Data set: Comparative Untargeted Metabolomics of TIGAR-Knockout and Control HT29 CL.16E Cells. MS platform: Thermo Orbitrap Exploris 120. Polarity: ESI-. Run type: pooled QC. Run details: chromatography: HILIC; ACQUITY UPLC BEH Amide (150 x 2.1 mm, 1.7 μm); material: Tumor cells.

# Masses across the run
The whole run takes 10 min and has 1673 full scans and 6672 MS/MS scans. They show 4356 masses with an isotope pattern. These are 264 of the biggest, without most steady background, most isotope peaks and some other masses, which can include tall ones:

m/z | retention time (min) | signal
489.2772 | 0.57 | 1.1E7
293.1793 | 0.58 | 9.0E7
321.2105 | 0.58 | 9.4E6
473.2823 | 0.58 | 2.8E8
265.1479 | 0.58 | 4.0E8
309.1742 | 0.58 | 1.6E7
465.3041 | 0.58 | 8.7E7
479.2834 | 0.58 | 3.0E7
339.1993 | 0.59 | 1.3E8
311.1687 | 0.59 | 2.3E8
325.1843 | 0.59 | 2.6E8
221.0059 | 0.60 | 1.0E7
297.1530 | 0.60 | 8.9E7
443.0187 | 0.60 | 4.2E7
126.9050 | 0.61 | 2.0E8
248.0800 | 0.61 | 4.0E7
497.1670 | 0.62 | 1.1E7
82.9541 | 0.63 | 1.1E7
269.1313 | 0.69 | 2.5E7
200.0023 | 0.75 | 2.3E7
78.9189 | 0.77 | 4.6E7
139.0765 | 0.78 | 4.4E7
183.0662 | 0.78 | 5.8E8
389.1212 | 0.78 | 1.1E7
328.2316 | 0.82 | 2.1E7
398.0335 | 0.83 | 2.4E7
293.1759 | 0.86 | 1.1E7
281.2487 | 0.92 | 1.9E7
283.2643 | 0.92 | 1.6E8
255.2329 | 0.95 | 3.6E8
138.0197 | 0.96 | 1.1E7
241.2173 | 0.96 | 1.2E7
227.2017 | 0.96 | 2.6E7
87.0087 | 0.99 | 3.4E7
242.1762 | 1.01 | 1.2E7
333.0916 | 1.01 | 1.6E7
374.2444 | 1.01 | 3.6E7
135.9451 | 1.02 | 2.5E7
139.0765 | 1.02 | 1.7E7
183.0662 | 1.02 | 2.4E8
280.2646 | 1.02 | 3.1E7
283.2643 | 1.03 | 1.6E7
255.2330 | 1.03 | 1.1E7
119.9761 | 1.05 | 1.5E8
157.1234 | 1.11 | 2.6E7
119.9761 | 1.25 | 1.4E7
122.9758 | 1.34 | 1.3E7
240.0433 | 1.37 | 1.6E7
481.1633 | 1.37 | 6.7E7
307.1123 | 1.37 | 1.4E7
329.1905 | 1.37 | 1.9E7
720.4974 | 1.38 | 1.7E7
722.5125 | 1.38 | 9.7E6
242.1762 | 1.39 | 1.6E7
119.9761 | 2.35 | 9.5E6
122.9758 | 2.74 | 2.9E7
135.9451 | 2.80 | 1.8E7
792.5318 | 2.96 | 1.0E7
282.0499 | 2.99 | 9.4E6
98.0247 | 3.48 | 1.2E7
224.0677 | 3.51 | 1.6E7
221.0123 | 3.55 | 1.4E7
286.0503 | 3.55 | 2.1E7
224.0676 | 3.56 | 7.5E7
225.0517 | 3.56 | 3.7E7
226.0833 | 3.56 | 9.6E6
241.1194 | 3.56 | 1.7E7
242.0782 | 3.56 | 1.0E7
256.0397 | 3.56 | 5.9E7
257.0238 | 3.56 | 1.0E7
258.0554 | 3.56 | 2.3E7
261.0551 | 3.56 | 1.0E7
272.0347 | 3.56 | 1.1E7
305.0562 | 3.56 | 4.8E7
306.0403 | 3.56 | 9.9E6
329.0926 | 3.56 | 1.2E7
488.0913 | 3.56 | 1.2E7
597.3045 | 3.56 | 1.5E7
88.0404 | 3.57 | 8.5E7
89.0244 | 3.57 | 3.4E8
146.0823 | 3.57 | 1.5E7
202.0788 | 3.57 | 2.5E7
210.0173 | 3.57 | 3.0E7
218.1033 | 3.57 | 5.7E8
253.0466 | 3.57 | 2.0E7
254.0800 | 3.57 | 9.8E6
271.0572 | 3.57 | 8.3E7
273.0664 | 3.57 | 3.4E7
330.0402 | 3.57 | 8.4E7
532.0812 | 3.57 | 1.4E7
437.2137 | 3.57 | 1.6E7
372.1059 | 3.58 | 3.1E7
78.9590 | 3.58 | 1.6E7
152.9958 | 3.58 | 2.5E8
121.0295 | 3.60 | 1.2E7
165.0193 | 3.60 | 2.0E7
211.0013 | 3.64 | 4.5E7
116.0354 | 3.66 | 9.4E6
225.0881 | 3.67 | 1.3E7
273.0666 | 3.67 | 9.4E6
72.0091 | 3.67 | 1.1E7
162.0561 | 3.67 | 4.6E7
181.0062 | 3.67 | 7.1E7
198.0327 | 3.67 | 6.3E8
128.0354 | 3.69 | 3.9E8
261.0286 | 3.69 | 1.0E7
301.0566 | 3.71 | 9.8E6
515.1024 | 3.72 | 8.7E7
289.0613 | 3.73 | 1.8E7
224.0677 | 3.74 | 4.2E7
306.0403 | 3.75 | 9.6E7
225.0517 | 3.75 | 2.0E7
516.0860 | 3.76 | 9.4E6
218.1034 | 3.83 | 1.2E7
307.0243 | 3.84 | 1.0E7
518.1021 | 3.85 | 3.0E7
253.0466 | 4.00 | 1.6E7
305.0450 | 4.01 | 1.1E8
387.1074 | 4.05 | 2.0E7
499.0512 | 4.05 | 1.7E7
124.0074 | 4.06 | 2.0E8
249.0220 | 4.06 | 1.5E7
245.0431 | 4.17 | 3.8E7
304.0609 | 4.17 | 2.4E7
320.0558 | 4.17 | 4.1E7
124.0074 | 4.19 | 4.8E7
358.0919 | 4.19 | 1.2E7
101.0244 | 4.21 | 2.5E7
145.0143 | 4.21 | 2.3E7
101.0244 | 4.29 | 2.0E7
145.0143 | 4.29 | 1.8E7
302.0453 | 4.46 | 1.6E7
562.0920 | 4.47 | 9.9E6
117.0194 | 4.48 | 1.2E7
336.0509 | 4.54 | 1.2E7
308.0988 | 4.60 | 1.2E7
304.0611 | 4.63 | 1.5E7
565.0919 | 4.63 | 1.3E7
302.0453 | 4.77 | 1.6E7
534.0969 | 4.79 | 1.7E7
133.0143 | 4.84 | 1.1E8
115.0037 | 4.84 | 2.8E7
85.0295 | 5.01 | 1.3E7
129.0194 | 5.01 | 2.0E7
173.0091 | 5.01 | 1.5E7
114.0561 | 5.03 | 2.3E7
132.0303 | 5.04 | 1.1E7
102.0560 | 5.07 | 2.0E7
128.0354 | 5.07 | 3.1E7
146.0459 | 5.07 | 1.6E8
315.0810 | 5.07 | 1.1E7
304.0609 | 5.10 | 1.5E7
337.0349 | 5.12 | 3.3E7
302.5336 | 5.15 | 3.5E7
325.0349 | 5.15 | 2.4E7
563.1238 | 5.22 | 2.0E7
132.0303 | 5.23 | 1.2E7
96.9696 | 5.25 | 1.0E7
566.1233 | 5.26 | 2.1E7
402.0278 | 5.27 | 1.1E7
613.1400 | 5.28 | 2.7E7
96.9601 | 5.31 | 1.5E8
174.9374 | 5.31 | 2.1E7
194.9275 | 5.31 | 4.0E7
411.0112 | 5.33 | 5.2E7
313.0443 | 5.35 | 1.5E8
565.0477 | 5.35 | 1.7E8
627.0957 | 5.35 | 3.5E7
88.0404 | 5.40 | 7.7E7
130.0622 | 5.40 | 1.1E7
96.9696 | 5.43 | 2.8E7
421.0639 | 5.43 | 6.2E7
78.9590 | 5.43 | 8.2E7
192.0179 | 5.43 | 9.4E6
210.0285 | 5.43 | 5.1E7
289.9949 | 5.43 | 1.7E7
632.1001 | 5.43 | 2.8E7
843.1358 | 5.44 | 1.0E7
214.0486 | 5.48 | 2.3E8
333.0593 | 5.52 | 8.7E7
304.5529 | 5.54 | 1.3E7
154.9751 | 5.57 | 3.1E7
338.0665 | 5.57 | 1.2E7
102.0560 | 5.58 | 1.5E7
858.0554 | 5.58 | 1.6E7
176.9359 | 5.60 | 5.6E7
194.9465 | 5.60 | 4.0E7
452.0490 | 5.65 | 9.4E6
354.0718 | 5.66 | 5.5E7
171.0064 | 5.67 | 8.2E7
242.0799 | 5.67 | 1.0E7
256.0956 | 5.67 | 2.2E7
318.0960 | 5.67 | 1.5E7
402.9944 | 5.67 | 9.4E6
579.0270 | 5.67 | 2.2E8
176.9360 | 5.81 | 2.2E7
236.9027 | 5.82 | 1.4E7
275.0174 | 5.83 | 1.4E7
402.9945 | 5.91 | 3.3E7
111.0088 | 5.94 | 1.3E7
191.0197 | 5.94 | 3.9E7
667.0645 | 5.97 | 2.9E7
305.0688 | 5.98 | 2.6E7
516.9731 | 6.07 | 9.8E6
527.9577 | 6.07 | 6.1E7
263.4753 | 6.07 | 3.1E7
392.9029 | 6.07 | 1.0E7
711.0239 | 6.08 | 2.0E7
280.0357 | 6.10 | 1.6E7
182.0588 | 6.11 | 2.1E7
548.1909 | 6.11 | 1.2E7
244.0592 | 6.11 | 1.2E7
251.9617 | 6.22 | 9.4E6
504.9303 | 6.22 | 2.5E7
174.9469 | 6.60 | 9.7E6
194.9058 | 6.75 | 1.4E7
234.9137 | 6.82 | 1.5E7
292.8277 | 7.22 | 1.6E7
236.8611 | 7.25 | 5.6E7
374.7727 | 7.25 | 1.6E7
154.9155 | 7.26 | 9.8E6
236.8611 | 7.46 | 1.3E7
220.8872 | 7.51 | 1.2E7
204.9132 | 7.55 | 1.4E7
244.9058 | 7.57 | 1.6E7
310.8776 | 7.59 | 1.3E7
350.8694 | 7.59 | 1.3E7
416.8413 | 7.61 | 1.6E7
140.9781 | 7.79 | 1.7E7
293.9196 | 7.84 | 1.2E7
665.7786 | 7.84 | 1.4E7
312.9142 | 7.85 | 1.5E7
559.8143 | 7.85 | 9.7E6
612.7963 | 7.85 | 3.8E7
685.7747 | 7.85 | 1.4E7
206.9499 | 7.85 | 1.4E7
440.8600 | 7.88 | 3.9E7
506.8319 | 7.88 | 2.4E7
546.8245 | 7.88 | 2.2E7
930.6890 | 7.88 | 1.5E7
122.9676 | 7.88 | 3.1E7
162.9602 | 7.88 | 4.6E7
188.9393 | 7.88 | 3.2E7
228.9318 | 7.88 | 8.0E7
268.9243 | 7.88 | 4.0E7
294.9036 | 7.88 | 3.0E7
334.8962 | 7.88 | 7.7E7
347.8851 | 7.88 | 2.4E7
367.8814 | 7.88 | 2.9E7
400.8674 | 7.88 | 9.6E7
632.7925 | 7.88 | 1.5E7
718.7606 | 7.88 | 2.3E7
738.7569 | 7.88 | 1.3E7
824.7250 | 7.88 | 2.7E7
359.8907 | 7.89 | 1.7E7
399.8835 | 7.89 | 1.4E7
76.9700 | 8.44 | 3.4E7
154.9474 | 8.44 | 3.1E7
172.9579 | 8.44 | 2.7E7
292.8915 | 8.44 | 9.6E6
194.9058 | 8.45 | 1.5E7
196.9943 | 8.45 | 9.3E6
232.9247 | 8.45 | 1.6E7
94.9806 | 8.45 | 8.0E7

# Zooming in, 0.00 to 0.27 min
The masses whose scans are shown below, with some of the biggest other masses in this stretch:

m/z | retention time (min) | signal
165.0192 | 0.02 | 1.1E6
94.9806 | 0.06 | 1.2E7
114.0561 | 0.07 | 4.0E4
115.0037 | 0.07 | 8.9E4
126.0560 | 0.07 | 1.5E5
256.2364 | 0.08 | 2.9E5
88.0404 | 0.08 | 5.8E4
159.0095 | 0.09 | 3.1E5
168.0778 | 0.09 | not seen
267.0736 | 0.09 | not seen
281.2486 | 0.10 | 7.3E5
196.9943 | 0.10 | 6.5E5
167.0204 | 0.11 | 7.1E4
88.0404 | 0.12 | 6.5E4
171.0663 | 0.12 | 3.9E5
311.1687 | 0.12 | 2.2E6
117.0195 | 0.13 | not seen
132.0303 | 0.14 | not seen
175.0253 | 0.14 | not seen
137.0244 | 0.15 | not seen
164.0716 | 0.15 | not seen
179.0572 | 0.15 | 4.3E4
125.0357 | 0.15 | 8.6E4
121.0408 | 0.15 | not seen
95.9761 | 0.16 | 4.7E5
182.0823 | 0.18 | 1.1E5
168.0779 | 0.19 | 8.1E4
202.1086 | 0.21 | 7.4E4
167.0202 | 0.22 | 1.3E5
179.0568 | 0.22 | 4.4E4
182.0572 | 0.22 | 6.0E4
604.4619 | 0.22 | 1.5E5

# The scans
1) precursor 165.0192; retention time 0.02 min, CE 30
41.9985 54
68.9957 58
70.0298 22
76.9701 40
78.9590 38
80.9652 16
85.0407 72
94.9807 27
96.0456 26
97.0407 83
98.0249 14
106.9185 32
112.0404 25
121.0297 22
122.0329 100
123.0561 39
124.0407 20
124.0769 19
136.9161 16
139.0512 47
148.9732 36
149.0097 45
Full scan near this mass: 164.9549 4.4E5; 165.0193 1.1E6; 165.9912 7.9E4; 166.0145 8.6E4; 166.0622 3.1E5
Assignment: Precursor loses CO2 to 121.0297. Likely formula C8H6O4 ([M-H]-, ion C8H5O4-). Some main peaks are unassigned, so the spectrum may be mixed.

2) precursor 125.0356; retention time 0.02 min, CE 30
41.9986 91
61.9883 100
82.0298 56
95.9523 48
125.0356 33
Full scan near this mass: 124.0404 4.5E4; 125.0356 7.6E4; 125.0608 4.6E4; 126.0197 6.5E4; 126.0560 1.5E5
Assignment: Precursor loses HNCO to 82.0298. Ion formula C5H5N2O2-; adduct and structure open.

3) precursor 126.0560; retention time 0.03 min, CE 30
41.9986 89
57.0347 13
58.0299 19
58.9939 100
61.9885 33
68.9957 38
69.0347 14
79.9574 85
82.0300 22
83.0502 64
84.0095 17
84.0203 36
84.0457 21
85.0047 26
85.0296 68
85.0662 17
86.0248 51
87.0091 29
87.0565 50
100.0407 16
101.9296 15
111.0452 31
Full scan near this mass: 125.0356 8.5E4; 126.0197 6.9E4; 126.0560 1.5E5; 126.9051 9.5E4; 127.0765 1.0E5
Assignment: Precursor loses C2H2O to 84.0457, C3H6 to 84.0095, HNCO to 83.0502. Best ion formula, uncertain: C6H8NO2-.

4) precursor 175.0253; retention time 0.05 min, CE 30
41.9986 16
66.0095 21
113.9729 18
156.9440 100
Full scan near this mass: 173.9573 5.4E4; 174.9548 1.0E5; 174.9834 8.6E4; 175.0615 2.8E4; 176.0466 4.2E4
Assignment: Reads as inorganic or metal-containing ion. Estimated probability 0.65.

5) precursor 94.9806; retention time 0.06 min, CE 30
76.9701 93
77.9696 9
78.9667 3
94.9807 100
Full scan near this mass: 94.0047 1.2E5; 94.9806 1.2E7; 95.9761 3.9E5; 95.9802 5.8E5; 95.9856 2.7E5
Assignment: Reads as inorganic or metal-containing ion. Estimated probability 0.80.

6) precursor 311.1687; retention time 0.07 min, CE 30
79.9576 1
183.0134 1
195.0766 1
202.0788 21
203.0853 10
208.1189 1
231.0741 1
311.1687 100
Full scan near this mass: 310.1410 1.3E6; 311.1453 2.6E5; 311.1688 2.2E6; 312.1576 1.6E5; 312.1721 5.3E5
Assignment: Best ion formula, uncertain: C17H27O3S-.

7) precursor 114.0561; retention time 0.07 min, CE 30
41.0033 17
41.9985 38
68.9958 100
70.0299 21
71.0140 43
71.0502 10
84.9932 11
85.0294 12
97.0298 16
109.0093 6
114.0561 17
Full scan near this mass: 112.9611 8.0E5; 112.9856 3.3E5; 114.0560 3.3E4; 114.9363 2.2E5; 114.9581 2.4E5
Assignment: Ion formula C5H8NO2-; adduct and structure open. Estimated probability 0.99. The spectrum may be mixed.

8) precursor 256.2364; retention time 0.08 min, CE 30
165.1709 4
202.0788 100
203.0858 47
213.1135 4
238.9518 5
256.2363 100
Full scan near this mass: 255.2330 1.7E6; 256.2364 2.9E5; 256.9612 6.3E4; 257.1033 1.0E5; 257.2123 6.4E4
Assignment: Best ion formula, uncertain: C16H31O2-. The selected precursor is its M+1 isotope peak.

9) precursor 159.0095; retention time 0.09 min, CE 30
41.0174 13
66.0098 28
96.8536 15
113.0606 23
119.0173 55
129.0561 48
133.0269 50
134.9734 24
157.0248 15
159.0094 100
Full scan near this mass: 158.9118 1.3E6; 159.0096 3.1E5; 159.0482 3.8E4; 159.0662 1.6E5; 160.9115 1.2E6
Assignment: No confident formula. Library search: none. The spectrum may be mixed.

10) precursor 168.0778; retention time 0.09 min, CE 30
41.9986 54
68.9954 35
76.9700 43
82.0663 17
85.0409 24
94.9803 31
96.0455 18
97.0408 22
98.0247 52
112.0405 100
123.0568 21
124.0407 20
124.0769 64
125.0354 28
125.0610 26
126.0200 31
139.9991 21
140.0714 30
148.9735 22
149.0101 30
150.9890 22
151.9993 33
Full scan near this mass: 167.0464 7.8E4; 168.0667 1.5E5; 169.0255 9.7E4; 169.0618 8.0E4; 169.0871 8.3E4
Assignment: Precursor loses CH3NO to 123.0568. Ion formula C7H10N3O2-; adduct and structure open.

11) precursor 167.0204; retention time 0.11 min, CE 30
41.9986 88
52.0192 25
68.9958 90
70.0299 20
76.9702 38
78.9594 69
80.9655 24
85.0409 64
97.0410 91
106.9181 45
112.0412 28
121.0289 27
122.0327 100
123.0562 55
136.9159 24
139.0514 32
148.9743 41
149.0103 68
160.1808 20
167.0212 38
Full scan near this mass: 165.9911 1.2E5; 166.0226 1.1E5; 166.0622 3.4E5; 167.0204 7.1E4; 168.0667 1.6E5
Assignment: Precursor loses H2O to 149.0103. No confident formula. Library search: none. The spectrum may be mixed.

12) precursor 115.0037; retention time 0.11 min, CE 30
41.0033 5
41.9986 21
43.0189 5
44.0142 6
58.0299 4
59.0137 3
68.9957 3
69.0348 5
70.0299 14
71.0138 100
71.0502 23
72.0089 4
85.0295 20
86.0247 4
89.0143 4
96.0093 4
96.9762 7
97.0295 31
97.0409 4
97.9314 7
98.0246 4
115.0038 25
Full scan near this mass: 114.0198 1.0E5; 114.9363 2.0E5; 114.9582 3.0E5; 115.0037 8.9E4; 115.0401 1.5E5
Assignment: Precursor loses CO2 to 71.0138. Ion formula C4H3O4-; adduct and structure open. The spectrum may be mixed.

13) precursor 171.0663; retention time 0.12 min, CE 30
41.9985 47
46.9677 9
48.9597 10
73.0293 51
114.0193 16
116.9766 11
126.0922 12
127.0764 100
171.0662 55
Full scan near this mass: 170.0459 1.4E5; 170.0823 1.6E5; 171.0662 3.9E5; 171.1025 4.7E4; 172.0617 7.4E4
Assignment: Likely formula C8H12O4 ([M-H]-, ion C8H11O4-). Estimated probability 0.96.

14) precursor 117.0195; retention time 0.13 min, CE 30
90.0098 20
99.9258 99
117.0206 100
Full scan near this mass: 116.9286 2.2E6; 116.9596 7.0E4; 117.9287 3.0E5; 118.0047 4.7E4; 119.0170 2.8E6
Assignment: Ion formula C4H5O4-; adduct and structure open.

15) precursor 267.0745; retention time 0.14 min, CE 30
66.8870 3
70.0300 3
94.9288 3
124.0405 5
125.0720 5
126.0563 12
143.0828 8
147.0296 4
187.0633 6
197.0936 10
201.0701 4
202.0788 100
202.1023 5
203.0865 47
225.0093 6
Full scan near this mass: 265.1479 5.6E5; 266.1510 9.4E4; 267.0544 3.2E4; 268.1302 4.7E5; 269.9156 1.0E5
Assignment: Precursor loses C2H8NO4P to 126.0563. Low-mass fragments fit 143.0828 C6H11N2O2-, 126.0563 C6H8NO2-. No confident formula. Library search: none.

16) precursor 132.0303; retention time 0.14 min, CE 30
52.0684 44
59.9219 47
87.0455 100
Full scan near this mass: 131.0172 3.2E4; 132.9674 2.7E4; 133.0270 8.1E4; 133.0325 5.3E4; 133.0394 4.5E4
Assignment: Best ion formula, uncertain: C4H6NO4-.

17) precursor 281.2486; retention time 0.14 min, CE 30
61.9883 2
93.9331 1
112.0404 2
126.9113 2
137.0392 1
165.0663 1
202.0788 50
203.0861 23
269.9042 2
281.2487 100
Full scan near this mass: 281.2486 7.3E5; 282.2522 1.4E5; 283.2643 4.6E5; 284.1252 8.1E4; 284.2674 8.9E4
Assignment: Likely formula C18H34O2 ([M-H]-, ion C18H33O2-).

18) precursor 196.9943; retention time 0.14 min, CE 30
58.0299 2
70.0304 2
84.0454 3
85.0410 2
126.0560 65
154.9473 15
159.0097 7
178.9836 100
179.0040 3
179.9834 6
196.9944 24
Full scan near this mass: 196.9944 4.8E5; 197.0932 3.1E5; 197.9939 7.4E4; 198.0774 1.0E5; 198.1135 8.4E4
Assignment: Precursor loses H2O to 178.9836. No confident formula. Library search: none. The spectrum may be mixed.

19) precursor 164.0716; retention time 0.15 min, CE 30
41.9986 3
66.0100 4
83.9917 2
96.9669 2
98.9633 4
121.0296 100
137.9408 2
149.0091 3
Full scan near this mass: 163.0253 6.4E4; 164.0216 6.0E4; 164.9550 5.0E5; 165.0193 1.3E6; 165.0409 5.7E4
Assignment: Likely formula C9H11NO2 ([M-H]-, ion C9H10NO2-). Estimated probability 0.89.

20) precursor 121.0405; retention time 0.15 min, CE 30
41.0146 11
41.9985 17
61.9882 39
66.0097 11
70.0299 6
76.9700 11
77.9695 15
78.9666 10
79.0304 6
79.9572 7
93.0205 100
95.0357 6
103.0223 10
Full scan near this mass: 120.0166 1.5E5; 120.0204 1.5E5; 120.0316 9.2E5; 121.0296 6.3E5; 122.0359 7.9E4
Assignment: Low-mass fragments fit 79.0304 C4H3N2-. No confident formula. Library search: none.

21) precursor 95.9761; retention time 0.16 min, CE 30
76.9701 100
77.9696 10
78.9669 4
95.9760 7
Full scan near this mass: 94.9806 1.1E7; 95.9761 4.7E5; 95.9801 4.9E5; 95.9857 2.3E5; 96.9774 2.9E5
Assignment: Reads as inorganic or metal-containing ion. Estimated probability 0.80. The spectrum may be mixed.

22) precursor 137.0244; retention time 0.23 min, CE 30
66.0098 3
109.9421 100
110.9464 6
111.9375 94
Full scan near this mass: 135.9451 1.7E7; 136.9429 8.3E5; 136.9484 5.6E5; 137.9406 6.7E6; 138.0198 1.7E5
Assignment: Likely formula C7H6O3 ([M-H]-, ion C7H5O3-). Some main peaks are unassigned, so the spectrum may be mixed.

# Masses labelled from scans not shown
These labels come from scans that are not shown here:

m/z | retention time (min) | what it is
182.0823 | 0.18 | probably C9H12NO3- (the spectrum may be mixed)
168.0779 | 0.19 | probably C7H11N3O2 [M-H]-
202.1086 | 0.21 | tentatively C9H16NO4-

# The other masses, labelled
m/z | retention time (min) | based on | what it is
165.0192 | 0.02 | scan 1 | probably C8H6O4 [M-H]- (the spectrum may be mixed)
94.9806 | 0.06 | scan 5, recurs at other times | probably an inorganic or metal-containing ion (perhaps background, or a peak's tail)
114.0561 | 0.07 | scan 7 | C5H8NO2- (the spectrum may be mixed)
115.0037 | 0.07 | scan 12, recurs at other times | probably C4H3O4- (the spectrum may be mixed) (perhaps background, or a peak's tail)
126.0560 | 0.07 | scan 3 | tentatively C6H8NO2-
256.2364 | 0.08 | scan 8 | perhaps an isotope peak of C16H31O2-
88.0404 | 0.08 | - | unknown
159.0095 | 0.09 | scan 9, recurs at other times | unknown (perhaps background, or a peak's tail)
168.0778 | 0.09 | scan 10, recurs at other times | probably C7H10N3O2- (not in the survey scan, so doubtful) (perhaps background, or a peak's tail)
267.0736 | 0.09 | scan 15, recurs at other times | unknown (perhaps background, or a peak's tail)
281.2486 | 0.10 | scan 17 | probably C18H34O2 [M-H]-
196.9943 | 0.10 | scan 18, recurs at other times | unknown (perhaps background, or a peak's tail)
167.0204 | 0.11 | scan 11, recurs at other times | unknown (perhaps background, or a peak's tail)
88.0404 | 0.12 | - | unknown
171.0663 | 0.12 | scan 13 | probably C8H12O4 [M-H]-
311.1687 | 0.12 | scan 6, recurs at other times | tentatively C17H27O3S- (perhaps background, or a peak's tail)
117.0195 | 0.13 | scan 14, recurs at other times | probably C4H5O4- (not in the survey scan, so doubtful) (perhaps background, or a peak's tail)
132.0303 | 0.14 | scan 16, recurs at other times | tentatively C4H6NO4- (not in the survey scan, so doubtful) (perhaps background, or a peak's tail)
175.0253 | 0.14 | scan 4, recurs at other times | probably an inorganic or metal-containing ion (not in the survey scan, so doubtful) (perhaps background, or a peak's tail)
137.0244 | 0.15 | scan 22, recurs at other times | probably C7H6O3 [M-H]- (the spectrum may be mixed) (not in the survey scan, so doubtful) (perhaps background, or a peak's tail)
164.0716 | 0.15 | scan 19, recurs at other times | probably C9H11NO2 [M-H]- (not in the survey scan, so doubtful) (perhaps background, or a peak's tail)
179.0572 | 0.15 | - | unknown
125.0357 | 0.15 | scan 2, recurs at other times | probably C5H5N2O2- (perhaps background, or a peak's tail)
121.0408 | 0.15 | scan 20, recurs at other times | unknown (perhaps background, or a peak's tail)
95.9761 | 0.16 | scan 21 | probably an inorganic or metal-containing ion
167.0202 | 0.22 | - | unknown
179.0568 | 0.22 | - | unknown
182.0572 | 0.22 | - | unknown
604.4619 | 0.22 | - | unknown